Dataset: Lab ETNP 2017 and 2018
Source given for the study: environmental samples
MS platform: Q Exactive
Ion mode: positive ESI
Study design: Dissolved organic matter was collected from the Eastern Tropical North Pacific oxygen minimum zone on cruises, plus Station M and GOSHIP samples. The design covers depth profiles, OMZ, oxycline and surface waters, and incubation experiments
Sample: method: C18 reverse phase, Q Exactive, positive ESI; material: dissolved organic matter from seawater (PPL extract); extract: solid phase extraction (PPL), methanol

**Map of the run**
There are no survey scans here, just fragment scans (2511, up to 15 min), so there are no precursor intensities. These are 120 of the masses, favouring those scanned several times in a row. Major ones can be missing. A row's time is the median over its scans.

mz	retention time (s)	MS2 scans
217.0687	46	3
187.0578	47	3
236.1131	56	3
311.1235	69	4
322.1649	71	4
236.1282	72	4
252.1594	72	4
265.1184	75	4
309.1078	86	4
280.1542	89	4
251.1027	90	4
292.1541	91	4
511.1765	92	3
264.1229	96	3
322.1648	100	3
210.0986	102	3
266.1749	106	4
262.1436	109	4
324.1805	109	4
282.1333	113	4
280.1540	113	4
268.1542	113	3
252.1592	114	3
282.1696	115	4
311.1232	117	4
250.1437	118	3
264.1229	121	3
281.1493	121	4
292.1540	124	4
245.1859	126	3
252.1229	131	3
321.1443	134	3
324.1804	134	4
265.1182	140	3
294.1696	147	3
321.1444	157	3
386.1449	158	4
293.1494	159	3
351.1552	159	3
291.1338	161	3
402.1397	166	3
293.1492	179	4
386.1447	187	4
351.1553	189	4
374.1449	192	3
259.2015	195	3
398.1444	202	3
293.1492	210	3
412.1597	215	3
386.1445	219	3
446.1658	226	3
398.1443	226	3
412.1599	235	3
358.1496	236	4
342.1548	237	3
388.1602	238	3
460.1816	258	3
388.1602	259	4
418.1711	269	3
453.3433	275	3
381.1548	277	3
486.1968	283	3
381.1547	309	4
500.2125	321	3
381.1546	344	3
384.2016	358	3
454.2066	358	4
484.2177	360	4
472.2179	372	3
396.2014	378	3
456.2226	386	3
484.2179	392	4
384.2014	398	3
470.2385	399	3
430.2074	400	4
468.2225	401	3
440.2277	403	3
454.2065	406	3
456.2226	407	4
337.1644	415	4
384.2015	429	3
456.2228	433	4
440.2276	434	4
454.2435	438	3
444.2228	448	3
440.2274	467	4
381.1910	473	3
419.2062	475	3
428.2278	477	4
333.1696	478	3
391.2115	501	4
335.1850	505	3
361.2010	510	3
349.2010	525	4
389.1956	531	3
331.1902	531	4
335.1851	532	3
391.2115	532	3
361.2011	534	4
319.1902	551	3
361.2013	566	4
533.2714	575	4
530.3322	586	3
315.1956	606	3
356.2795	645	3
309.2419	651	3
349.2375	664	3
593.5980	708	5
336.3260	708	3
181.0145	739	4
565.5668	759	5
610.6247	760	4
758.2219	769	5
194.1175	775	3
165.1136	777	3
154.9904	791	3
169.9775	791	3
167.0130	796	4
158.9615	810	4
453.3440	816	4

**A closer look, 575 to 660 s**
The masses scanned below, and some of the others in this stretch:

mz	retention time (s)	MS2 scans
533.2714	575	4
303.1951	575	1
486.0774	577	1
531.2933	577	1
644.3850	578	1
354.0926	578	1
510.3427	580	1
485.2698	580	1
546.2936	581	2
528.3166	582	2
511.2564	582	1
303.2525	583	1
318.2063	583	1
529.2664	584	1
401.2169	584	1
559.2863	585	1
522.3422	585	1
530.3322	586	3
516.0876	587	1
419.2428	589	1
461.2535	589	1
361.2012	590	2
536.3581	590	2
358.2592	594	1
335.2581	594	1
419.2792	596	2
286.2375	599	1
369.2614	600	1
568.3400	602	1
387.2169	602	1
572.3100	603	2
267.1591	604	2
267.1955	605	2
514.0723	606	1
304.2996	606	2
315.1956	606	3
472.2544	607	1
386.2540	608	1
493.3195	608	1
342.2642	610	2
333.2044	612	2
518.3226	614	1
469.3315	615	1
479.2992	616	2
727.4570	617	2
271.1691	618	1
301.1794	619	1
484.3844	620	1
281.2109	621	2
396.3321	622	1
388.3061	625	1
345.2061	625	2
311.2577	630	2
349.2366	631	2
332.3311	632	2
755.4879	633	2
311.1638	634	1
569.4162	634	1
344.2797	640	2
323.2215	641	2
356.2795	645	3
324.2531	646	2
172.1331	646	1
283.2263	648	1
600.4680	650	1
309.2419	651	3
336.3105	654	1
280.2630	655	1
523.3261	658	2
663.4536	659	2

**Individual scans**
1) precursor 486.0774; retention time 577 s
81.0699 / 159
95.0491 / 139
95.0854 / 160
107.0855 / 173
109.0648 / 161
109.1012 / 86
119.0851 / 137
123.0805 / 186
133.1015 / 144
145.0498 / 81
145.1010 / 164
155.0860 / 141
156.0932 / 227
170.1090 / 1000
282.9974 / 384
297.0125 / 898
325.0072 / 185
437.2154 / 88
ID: Mass differences fit C8H13NO5 to 282.9974. Fragments with one fitting formula: 145.1010 C11H13+, 145.0498 C6H9O4+, 133.1015 C10H13+, 123.0805 C8H11O+, 119.0851 C9H11+, 109.1012 C8H13+, 109.0648 C7H9O+, 107.0855 C8H11+, 95.0854 C7H11+, 95.0491 C6H7O+, 81.0699 C6H9+. Ranked ion formulas (unconfirmed): C17H22NNaO12P+, score 0.13. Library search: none.

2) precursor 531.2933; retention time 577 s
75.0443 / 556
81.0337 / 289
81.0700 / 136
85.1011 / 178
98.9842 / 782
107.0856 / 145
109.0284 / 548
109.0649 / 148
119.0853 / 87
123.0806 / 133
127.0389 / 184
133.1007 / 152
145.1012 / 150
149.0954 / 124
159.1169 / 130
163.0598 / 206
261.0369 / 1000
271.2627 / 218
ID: A weak lead: LPI O-14:0, C23H47O11P, [M+H]+.
Assigned peaks: 75.0443 C3H7O2+ | 81.0337 C5H5O+ | 81.0700 C6H9+ | 85.1011 C6H13+ | 98.9842 H4O4P+ | 107.0856 C8H11+ | 109.0284 C6H5O2+ | 109.0649 C7H9O+ | 119.0853 C9H11+ | 123.0806 C8H11O+ | 127.0389 C6H7O3+ | 133.1007 C10H13+ | 145.1012 C11H13+ | 149.0954 C10H13O+ | 159.1169 C12H15+ | 163.0598 C6H11O5+ | 261.0369 C6H14O9P+ | 271.2627 C17H35O2+

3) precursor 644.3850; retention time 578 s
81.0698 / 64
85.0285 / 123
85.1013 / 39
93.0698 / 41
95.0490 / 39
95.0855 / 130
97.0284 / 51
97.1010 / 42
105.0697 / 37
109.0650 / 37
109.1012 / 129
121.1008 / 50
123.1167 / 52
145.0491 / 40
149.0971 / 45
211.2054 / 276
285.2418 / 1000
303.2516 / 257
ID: Ion formula probably C29H58NO14+.
Assigned peaks: 81.0698 C6H9+ | 85.0285 C4H5O2+ | 93.0698 C7H9+ | 95.0855 C7H11+ | 97.0284 C5H5O2+ | 97.1010 C7H13+ | 109.1012 C8H13+ | 121.1008 C9H13+ | 123.1167 C9H15+ | 145.0491 C6H9O4+ | 211.2054 C14H27O+ | 285.2418 C17H33O3+

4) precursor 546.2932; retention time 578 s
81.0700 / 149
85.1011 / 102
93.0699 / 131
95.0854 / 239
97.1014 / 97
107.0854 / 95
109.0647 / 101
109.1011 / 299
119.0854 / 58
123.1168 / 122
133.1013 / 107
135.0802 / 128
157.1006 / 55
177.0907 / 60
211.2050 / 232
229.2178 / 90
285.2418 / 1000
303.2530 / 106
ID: A weak lead: SQMG 14:0, C23H44O11S, [M+NH4]+.
Assigned peaks: 81.0700 C6H9+ | 85.1011 C6H13+ | 93.0699 C7H9+ | 95.0854 C7H11+ | 97.1014 C7H13+ | 107.0854 C8H11+ | 109.0647 C7H9O+ | 109.1011 C8H13+ | 119.0854 C9H11+ | 123.1168 C9H15+ | 133.1013 C10H13+ | 135.0802 C9H11O+ | 157.1006 C12H13+ | 177.0907 C11H13O2+ | 211.2050 C14H27O+ | 285.2418 C17H33O3+ | 303.2530 C17H35O4+

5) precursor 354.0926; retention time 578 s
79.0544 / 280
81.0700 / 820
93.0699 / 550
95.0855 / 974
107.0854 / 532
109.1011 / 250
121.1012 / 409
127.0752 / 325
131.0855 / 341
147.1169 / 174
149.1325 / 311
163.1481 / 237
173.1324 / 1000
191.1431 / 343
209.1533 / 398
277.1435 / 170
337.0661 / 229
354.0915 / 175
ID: Mass differences fit NH3 to 337.0661. Ranked ion formulas (unconfirmed): C16H21NO4PS+, score 0.52; C17H21ClNO3S+, score 0.43. If right, neutral C16H20NO4PS, [M+H]+. Assuming C16H21NO4PS+: fragment formulas: 337.0661 C16H18O4PS+, 191.1431 C13H19O+, 173.1324 C13H17+, 163.1481 C12H19+, 149.1325 C11H17+, 147.1169 C11H15+, 131.0855 C10H11+, 121.1012 C9H13+, 109.1011 C8H13+, 107.0854 C8H11+, 95.0855 C7H11+, 93.0699 C7H9+, 81.0700 C6H9+, 79.0544 C6H7+. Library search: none.

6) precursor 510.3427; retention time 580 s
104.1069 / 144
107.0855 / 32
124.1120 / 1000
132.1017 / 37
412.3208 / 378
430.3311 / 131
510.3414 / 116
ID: Tentatively LDGCC 18:4, CCC=CCC=CCC=CCC=CCCCCC(=O)OCC(O)COC(OCC[N+](C)(C)C)C(=O)[O-] or a related isomer (C28H47NO7, [M+H]+). This scan alone may not settle the call.
Assigned peaks: 104.1069 C5H14NO+ | 124.1120 C8H14N+ | 412.3208 C27H42NO2+ | 430.3311 C27H44NO3+ (loss of CH4O4) | 510.3414 C28H48NO7+ precursor

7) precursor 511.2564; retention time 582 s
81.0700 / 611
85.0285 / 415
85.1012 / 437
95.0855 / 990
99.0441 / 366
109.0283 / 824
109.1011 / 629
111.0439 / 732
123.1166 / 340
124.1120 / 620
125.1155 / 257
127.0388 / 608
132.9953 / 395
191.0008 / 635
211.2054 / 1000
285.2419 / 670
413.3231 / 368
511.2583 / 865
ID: Probably SQMG 14:0, C23H44O11S, as [M+H-H2O]+. This scan alone may not settle the call.
Assigned peaks: 81.0700 C6H9+ | 85.0285 C4H5O2+ | 85.1012 C6H13+ | 95.0855 C7H11+ | 99.0441 C5H7O2+ | 109.0283 C6H5O2+ | 109.1011 C8H13+ | 111.0439 C6H7O2+ | 123.1166 C9H15+ | 127.0388 C6H7O3+ | 132.9953 C4H5O3S+ | 191.0008 C6H7O5S+ | 211.2054 C14H27O+ | 285.2419 C17H33O3+ | 511.2583 C23H43O10S+ precursor

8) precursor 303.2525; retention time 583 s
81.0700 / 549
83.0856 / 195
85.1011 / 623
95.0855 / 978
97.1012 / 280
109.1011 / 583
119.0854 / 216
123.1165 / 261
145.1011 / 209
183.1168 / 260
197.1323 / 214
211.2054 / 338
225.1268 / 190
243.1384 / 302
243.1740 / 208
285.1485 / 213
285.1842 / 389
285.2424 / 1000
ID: A weak lead: MG 14:0, C17H34O4, [M+H]+.
Assigned peaks: 81.0700 C6H9+ | 83.0856 C6H11+ | 85.1011 C6H13+ | 95.0855 C7H11+ | 97.1012 C7H13+ | 109.1011 C8H13+ | 119.0854 C9H11+ | 123.1165 C9H15+ | 145.1011 C11H13+ | 211.2054 C14H27O+ (loss of C3H8O3) | 285.2424 C17H33O3+ (loss of H2O)

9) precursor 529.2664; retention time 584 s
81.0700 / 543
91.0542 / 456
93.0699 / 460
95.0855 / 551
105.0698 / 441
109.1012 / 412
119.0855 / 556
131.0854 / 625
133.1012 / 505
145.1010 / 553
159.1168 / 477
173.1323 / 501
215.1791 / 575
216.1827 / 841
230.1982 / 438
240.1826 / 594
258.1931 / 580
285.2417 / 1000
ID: Ion formula probably C23H45O11S+. Another ion of the same compound would help confirm this.
Assigned peaks: 81.0700 C6H9+ | 91.0542 C7H7+ | 93.0699 C7H9+ | 95.0855 C7H11+ | 105.0698 C8H9+ | 109.1012 C8H13+ | 119.0855 C9H11+ | 131.0854 C10H11+ | 133.1012 C10H13+ | 145.1010 C11H13+ | 159.1168 C12H15+ | 173.1323 C13H17+ | 215.1791 C16H23+ | 285.2417 C17H33O3+

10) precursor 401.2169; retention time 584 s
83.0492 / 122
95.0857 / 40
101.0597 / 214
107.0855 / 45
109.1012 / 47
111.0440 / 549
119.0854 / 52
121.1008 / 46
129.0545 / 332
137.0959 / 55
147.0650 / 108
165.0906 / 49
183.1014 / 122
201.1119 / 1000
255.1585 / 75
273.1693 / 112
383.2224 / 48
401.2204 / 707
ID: The ion at 201.1119 would be the monomer if this is a proton-bound dimer. Ranked ion formulas (unconfirmed): C20H33O8+, score 0.84. If right, neutral C20H32O8, [M+H]+. Assuming C20H33O8+: assigned ions: 273.1693 C14H25O5+, 255.1585 C14H23O4+, 201.1119 C10H17O4+, 183.1014 C10H15O3+, 165.0906 C10H13O2+, 147.0650 C6H11O4+, 137.0959 C9H13O+, 129.0545 C6H9O3+, 121.1008 C9H13+, 119.0854 C9H11+, 111.0440 C6H7O2+, 109.1012 C8H13+, 107.0855 C8H11+, 101.0597 C5H9O2+, 95.0857 C7H11+, 83.0492 C5H7O+. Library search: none.

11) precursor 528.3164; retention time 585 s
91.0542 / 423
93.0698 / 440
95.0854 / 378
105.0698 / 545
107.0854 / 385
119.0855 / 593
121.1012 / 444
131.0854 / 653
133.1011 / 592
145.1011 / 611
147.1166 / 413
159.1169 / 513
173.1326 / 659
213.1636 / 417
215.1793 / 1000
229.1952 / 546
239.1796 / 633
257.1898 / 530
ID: Ion formula probably C27H46NO9+.
Assigned peaks: 91.0542 C7H7+ | 93.0698 C7H9+ | 95.0854 C7H11+ | 105.0698 C8H9+ | 107.0854 C8H11+ | 119.0855 C9H11+ | 121.1012 C9H13+ | 131.0854 C10H11+ | 133.1011 C10H13+ | 145.1011 C11H13+ | 147.1166 C11H15+ | 159.1169 C12H15+ | 173.1326 C13H17+ | 213.1636 C16H21+ | 215.1793 C16H23+ | 229.1952 C17H25+ | 239.1796 C18H23+ | 257.1898 C18H25O+

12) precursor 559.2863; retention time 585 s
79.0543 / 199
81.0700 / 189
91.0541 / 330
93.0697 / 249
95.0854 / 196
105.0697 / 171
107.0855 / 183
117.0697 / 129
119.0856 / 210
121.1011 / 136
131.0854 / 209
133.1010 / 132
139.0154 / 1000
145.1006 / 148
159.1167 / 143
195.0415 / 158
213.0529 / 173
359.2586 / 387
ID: Ion formula probably C28H48O7PS+.
Assigned peaks: 79.0543 C6H7+ | 81.0700 C6H9+ | 91.0541 C7H7+ | 93.0697 C7H9+ | 95.0854 C7H11+ | 105.0697 C8H9+ | 107.0855 C8H11+ | 117.0697 C9H9+ | 119.0856 C9H11+ | 121.1011 C9H13+ | 131.0854 C10H11+ | 133.1010 C10H13+ | 139.0154 C3H8O4P+ | 145.1006 C11H13+ | 159.1167 C12H15+ | 195.0415 C6H12O5P+ | 213.0529 C6H14O6P+ | 359.2586 C23H35O3+

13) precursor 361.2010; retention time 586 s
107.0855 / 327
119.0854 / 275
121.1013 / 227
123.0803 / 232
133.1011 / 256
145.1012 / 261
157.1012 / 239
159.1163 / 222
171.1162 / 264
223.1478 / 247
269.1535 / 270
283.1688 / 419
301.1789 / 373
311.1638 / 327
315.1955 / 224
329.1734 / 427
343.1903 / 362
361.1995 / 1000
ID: Ion formula C21H29O5+; adduct and structure open.
Assigned peaks: 107.0855 C8H11+ | 119.0854 C9H11+ | 121.1013 C9H13+ | 123.0803 C8H11O+ | 133.1011 C10H13+ | 145.1012 C11H13+ | 157.1012 C12H13+ | 159.1163 C12H15+ | 171.1162 C13H15+ | 223.1478 C17H19+ | 269.1535 C18H21O2+ (loss of C3H8O3) | 283.1688 C19H23O2+ (loss of C2H6O3) | 301.1789 C19H25O3+ (loss of C2H4O2) | 311.1638 C20H23O3+ | 315.1955 C20H27O3+ (loss of CH2O2) | 343.1903 C21H27O4+ (loss of H2O) | 361.1995 C21H29O5+ precursor

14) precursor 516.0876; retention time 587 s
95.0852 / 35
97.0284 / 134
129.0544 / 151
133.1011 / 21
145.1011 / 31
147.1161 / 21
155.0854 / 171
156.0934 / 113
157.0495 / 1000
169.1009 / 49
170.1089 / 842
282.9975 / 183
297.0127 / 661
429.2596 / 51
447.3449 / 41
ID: Fragments with one fitting formula: 157.0495 C7H9O4+, 155.0854 C12H11+, 129.0544 C6H9O3+, 97.0284 C5H5O2+. No formula scored well. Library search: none.

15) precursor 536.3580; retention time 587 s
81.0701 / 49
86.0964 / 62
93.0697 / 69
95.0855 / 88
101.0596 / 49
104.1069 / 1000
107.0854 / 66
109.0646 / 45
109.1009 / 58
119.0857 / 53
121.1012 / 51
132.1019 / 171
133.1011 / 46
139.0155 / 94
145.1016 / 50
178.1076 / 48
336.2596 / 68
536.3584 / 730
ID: [M+H]+ of C30H49NO7; probably LDGCC 20:5, CCC=CCC=CCC=CCC=CCC=CCCCC(=O)OCC(O)COC(OCC[N+](C)(C)C)C(=O)[O-] or a near isomer.
Candidates for C30H49NO7 [M+H]+, with the chance of each: 23% LDGCC 20:5, CCC=CCC=CCC=CCC=CCC=CCCCC(=O)OCC(O)COC(OCC[N+](C)(C)C)C(=O)[O-] | 77% other
Assigned peaks: 81.0701 C6H9+ | 86.0964 C5H12N+ | 93.0697 C7H9+ | 95.0855 C7H11+ | 101.0596 C5H9O2+ | 104.1069 C5H14NO+ | 107.0854 C8H11+ | 109.0646 C7H9O+ | 109.1009 C8H13+ | 119.0857 C9H11+ | 121.1012 C9H13+ | 132.1019 C6H14NO2+ | 133.1011 C10H13+ | 145.1016 C11H13+ | 178.1076 C7H16NO4+ | 536.3584 C30H50NO7+ precursor

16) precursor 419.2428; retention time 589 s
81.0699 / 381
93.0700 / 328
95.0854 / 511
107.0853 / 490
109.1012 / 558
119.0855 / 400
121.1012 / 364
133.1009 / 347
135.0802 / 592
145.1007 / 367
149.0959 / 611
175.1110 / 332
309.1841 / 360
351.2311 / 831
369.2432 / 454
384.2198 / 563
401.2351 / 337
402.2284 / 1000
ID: Ion formula C24H35O6+; adduct and structure open.
Assigned peaks: 81.0699 C6H9+ | 93.0700 C7H9+ | 95.0854 C7H11+ | 107.0853 C8H11+ | 109.1012 C8H13+ | 119.0855 C9H11+ | 121.1012 C9H13+ | 133.1009 C10H13+ | 135.0802 C9H11O+ | 145.1007 C11H13+ | 149.0959 C10H13O+ | 175.1110 C12H15O+ | 309.1841 C21H25O2+

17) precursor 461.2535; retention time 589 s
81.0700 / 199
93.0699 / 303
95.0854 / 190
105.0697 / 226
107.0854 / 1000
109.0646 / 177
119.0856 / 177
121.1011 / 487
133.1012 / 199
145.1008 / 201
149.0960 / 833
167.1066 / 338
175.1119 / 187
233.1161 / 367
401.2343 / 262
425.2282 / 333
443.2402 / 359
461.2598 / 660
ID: Fragments with one fitting formula: 167.1066 C10H15O2+, 149.0960 C10H13O+, 145.1008 C11H13+, 133.1012 C10H13+, 121.1011 C9H13+, 119.0856 C9H11+, 109.0646 C7H9O+, 107.0854 C8H11+, 105.0697 C8H9+, 95.0854 C7H11+, 93.0699 C7H9+, 81.0700 C6H9+. No formula scored well. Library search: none. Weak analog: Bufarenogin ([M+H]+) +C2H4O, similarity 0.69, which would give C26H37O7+.

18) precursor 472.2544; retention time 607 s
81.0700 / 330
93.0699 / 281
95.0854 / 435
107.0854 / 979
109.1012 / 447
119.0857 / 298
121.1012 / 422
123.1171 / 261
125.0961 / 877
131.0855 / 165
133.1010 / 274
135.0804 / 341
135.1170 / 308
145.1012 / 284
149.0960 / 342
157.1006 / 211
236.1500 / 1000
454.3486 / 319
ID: Ion formula probably C23H38NO9+.
Assigned peaks: 81.0700 C6H9+ | 93.0699 C7H9+ | 95.0854 C7H11+ | 107.0854 C8H11+ | 109.1012 C8H13+ | 119.0857 C9H11+ | 121.1012 C9H13+ | 123.1171 C9H15+ | 125.0961 C8H13O+ | 131.0855 C10H11+ | 133.1010 C10H13+ | 135.0804 C9H11O+ | 135.1170 C10H15+ | 145.1012 C11H13+ | 149.0960 C10H13O+ | 157.1006 C12H13+ | 236.1500 C10H22NO5+

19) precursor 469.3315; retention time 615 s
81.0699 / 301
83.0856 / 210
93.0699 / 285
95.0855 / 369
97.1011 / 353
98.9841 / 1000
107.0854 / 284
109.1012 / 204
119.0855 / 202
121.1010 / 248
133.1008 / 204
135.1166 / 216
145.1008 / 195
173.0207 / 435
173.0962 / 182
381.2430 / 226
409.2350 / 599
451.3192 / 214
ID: Ion formula probably C30H45O4+.
Assigned peaks: 81.0699 C6H9+ | 83.0856 C6H11+ | 93.0699 C7H9+ | 95.0855 C7H11+ | 97.1011 C7H13+ | 107.0854 C8H11+ | 109.1012 C8H13+ | 119.0855 C9H11+ | 121.1010 C9H13+ | 133.1008 C10H13+ | 135.1166 C10H15+ | 145.1008 C11H13+ | 173.0962 C12H13O+ | 381.2430 C25H33O3+ (loss of C5H12O) | 451.3192 C30H43O3+ (loss of H2O)

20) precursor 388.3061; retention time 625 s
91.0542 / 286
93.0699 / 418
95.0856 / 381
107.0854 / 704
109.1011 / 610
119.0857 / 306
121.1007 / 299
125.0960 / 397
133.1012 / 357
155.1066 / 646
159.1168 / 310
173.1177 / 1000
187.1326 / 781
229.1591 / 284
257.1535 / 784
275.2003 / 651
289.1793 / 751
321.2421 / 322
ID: Ion formula probably C21H42NO5+. This scan alone may not settle the call.
Assigned peaks: 91.0542 C7H7+ | 93.0699 C7H9+ | 95.0856 C7H11+ | 107.0854 C8H11+ | 109.1011 C8H13+ | 119.0857 C9H11+ | 121.1007 C9H13+ | 125.0960 C8H13O+ | 133.1012 C10H13+ | 155.1066 C9H15O2+ | 159.1168 C12H15+ | 173.1177 C9H17O3+ | 187.1326 C10H19O3+ | 275.2003 C18H27O2+ | 321.2421 C20H33O3+

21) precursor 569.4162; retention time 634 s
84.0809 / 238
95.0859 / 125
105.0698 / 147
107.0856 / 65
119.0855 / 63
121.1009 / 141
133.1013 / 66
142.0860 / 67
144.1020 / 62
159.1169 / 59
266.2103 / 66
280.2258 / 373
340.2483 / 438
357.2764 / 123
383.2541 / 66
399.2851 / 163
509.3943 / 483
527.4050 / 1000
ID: Ion formula probably C31H57N2O7+.
Assigned peaks: 84.0809 C5H10N+ | 95.0859 C7H11+ | 105.0698 C8H9+ | 107.0856 C8H11+ | 119.0855 C9H11+ | 121.1009 C9H13+ | 133.1013 C10H13+ | 142.0860 C7H12NO2+ | 144.1020 C7H14NO2+ | 159.1169 C12H15+ | 340.2483 C19H34NO4+ | 383.2541 C20H35N2O5+ | 399.2851 C21H39N2O5+ | 509.3943 C29H53N2O5+ (loss of C2H4O2) | 527.4050 C29H55N2O6+ (loss of C2H2O)

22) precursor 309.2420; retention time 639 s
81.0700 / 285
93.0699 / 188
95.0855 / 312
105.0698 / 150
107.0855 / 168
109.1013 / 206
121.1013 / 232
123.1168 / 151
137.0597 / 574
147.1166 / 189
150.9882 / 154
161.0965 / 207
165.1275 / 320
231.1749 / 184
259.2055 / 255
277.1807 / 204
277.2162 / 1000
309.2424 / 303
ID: Ion formula C19H33O3+; adduct and structure open.
Assigned peaks: 81.0700 C6H9+ | 93.0699 C7H9+ | 95.0855 C7H11+ | 105.0698 C8H9+ | 107.0855 C8H11+ | 109.1013 C8H13+ | 121.1013 C9H13+ | 123.1168 C9H15+ | 137.0597 C8H9O2+ | 147.1166 C11H15+ | 161.0965 C11H13O+ | 165.1275 C11H17O+ | 231.1749 C16H23O+ | 259.2055 C18H27O+ | 277.2162 C18H29O2+ (loss of CH4O) | 309.2424 C19H33O3+ precursor

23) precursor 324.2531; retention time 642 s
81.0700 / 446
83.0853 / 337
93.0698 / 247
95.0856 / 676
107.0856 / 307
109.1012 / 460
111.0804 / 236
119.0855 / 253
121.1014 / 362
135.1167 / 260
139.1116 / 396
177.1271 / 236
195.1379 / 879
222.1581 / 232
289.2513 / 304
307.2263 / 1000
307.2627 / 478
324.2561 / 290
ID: Ion formula C19H34NO3+; adduct and structure open.
Assigned peaks: 81.0700 C6H9+ | 83.0853 C6H11+ | 93.0698 C7H9+ | 95.0856 C7H11+ | 107.0856 C8H11+ | 109.1012 C8H13+ | 111.0804 C7H11O+ | 119.0855 C9H11+ | 121.1014 C9H13+ | 135.1167 C10H15+ | 139.1116 C9H15O+ | 177.1271 C12H17O+ | 195.1379 C12H19O2+ | 307.2263 C19H31O3+ (loss of NH3) | 324.2561 C19H34NO3+ precursor

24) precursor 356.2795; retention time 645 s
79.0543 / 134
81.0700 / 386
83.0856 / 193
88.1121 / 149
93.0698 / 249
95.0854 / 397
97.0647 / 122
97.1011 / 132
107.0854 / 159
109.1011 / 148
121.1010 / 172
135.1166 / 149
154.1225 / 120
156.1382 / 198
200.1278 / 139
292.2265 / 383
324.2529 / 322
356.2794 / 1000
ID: Ion formula C20H38NO4+; adduct and structure open.
Assigned peaks: 79.0543 C6H7+ | 81.0700 C6H9+ | 83.0856 C6H11+ | 88.1121 C5H14N+ | 93.0698 C7H9+ | 95.0854 C7H11+ | 97.0647 C6H9O+ | 97.1011 C7H13+ | 107.0854 C8H11+ | 109.1011 C8H13+ | 121.1010 C9H13+ | 135.1166 C10H15+ | 154.1225 C9H16NO+ | 156.1382 C9H18NO+ | 200.1278 C10H18NO3+ | 292.2265 C18H30NO2+ | 324.2529 C19H34NO3+ (loss of CH4O) | 356.2794 C20H38NO4+ precursor

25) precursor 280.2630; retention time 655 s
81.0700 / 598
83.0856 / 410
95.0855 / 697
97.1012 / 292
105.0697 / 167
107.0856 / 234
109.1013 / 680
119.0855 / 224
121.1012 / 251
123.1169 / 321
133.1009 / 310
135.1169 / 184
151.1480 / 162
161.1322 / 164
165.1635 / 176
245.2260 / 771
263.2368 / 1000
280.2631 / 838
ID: Ion formula C18H34NO+; adduct and structure open.
Assigned peaks: 81.0700 C6H9+ | 83.0856 C6H11+ | 95.0855 C7H11+ | 97.1012 C7H13+ | 105.0697 C8H9+ | 107.0856 C8H11+ | 109.1013 C8H13+ | 119.0855 C9H11+ | 121.1012 C9H13+ | 123.1169 C9H15+ | 133.1009 C10H13+ | 135.1169 C10H15+ | 151.1480 C11H19+ | 165.1635 C12H21+ | 245.2260 C18H29+ (loss of H2O + NH3) | 263.2368 C18H31O+ (loss of NH3) | 280.2631 C18H34NO+ precursor

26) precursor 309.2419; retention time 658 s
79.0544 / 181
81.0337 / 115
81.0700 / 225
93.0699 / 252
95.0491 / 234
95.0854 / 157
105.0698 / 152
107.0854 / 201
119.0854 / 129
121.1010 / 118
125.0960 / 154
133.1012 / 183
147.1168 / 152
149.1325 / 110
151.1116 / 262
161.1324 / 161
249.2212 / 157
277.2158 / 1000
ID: Ion formula C19H33O3+; adduct and structure open. Likely class: Fatty Acyls.
Assigned peaks: 79.0544 C6H7+ | 81.0337 C5H5O+ | 81.0700 C6H9+ | 93.0699 C7H9+ | 95.0491 C6H7O+ | 95.0854 C7H11+ | 105.0698 C8H9+ | 107.0854 C8H11+ | 119.0854 C9H11+ | 121.1010 C9H13+ | 125.0960 C8H13O+ | 133.1012 C10H13+ | 147.1168 C11H15+ | 149.1325 C11H17+ | 151.1116 C10H15O+ | 161.1324 C12H17+ | 249.2212 C17H29O+ (loss of C2H4O2) | 277.2158 C18H29O2+ (loss of CH4O)

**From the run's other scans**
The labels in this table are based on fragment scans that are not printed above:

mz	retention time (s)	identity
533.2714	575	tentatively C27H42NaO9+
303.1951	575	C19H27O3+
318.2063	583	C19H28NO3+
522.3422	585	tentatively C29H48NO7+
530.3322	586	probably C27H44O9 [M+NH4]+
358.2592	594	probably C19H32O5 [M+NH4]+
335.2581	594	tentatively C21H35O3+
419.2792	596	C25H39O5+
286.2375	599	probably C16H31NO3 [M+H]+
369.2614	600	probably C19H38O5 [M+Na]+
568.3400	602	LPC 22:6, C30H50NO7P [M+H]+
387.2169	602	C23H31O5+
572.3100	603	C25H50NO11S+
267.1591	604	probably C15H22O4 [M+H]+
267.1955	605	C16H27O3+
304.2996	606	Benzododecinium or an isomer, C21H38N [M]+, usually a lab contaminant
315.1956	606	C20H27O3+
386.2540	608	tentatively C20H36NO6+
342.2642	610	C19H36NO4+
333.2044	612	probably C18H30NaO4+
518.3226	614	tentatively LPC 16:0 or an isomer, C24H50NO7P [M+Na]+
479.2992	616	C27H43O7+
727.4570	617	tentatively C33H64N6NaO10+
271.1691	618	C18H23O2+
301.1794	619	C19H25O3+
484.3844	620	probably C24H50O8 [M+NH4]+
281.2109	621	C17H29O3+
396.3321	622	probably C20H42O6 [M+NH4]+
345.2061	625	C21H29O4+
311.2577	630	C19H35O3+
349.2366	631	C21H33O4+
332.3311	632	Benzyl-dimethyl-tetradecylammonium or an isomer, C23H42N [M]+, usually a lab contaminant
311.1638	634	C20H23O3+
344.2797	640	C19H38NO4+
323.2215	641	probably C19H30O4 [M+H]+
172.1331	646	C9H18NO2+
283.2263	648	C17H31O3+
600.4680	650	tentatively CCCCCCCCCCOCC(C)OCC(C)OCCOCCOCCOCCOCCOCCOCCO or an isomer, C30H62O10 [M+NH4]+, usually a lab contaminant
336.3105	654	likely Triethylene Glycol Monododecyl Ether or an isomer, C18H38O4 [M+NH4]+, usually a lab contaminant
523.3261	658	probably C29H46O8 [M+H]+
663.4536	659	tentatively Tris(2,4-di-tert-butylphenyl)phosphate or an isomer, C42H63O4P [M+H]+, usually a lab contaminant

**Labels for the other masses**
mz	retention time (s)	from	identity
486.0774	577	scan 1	unknown
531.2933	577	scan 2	tentatively LPI O-14:0, C23H47O11P [M+H]+
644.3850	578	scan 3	tentatively C29H58NO14+
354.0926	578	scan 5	unknown
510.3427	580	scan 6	tentatively LDGCC 18:4 or an isomer, C28H47NO7 [M+H]+
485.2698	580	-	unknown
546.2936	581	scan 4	tentatively SQMG 14:0, C23H44O11S [M+NH4]+
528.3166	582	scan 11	tentatively C27H46NO9+
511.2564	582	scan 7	likely SQMG 14:0, C23H44O11S [M+H-H2O]+
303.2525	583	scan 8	tentatively MG 14:0, C17H34O4 [M+H]+
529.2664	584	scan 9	tentatively C23H45O11S+
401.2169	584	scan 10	unknown
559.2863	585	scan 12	tentatively C28H48O7PS+
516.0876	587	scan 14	unknown
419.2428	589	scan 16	C24H35O6+
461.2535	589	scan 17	unknown
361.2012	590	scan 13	C21H29O5+
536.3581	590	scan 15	likely LDGCC 20:5 or an isomer, C30H49NO7 [M+H]+
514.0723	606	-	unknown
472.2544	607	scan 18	tentatively C23H38NO9+
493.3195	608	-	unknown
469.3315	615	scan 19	tentatively C30H45O4+
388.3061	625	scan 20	tentatively C21H42NO5+
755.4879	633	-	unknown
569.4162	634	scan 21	tentatively C31H57N2O7+
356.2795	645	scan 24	C20H38NO4+
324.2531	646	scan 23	C19H34NO3+
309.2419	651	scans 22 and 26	C19H33O3+
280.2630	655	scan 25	C18H34NO+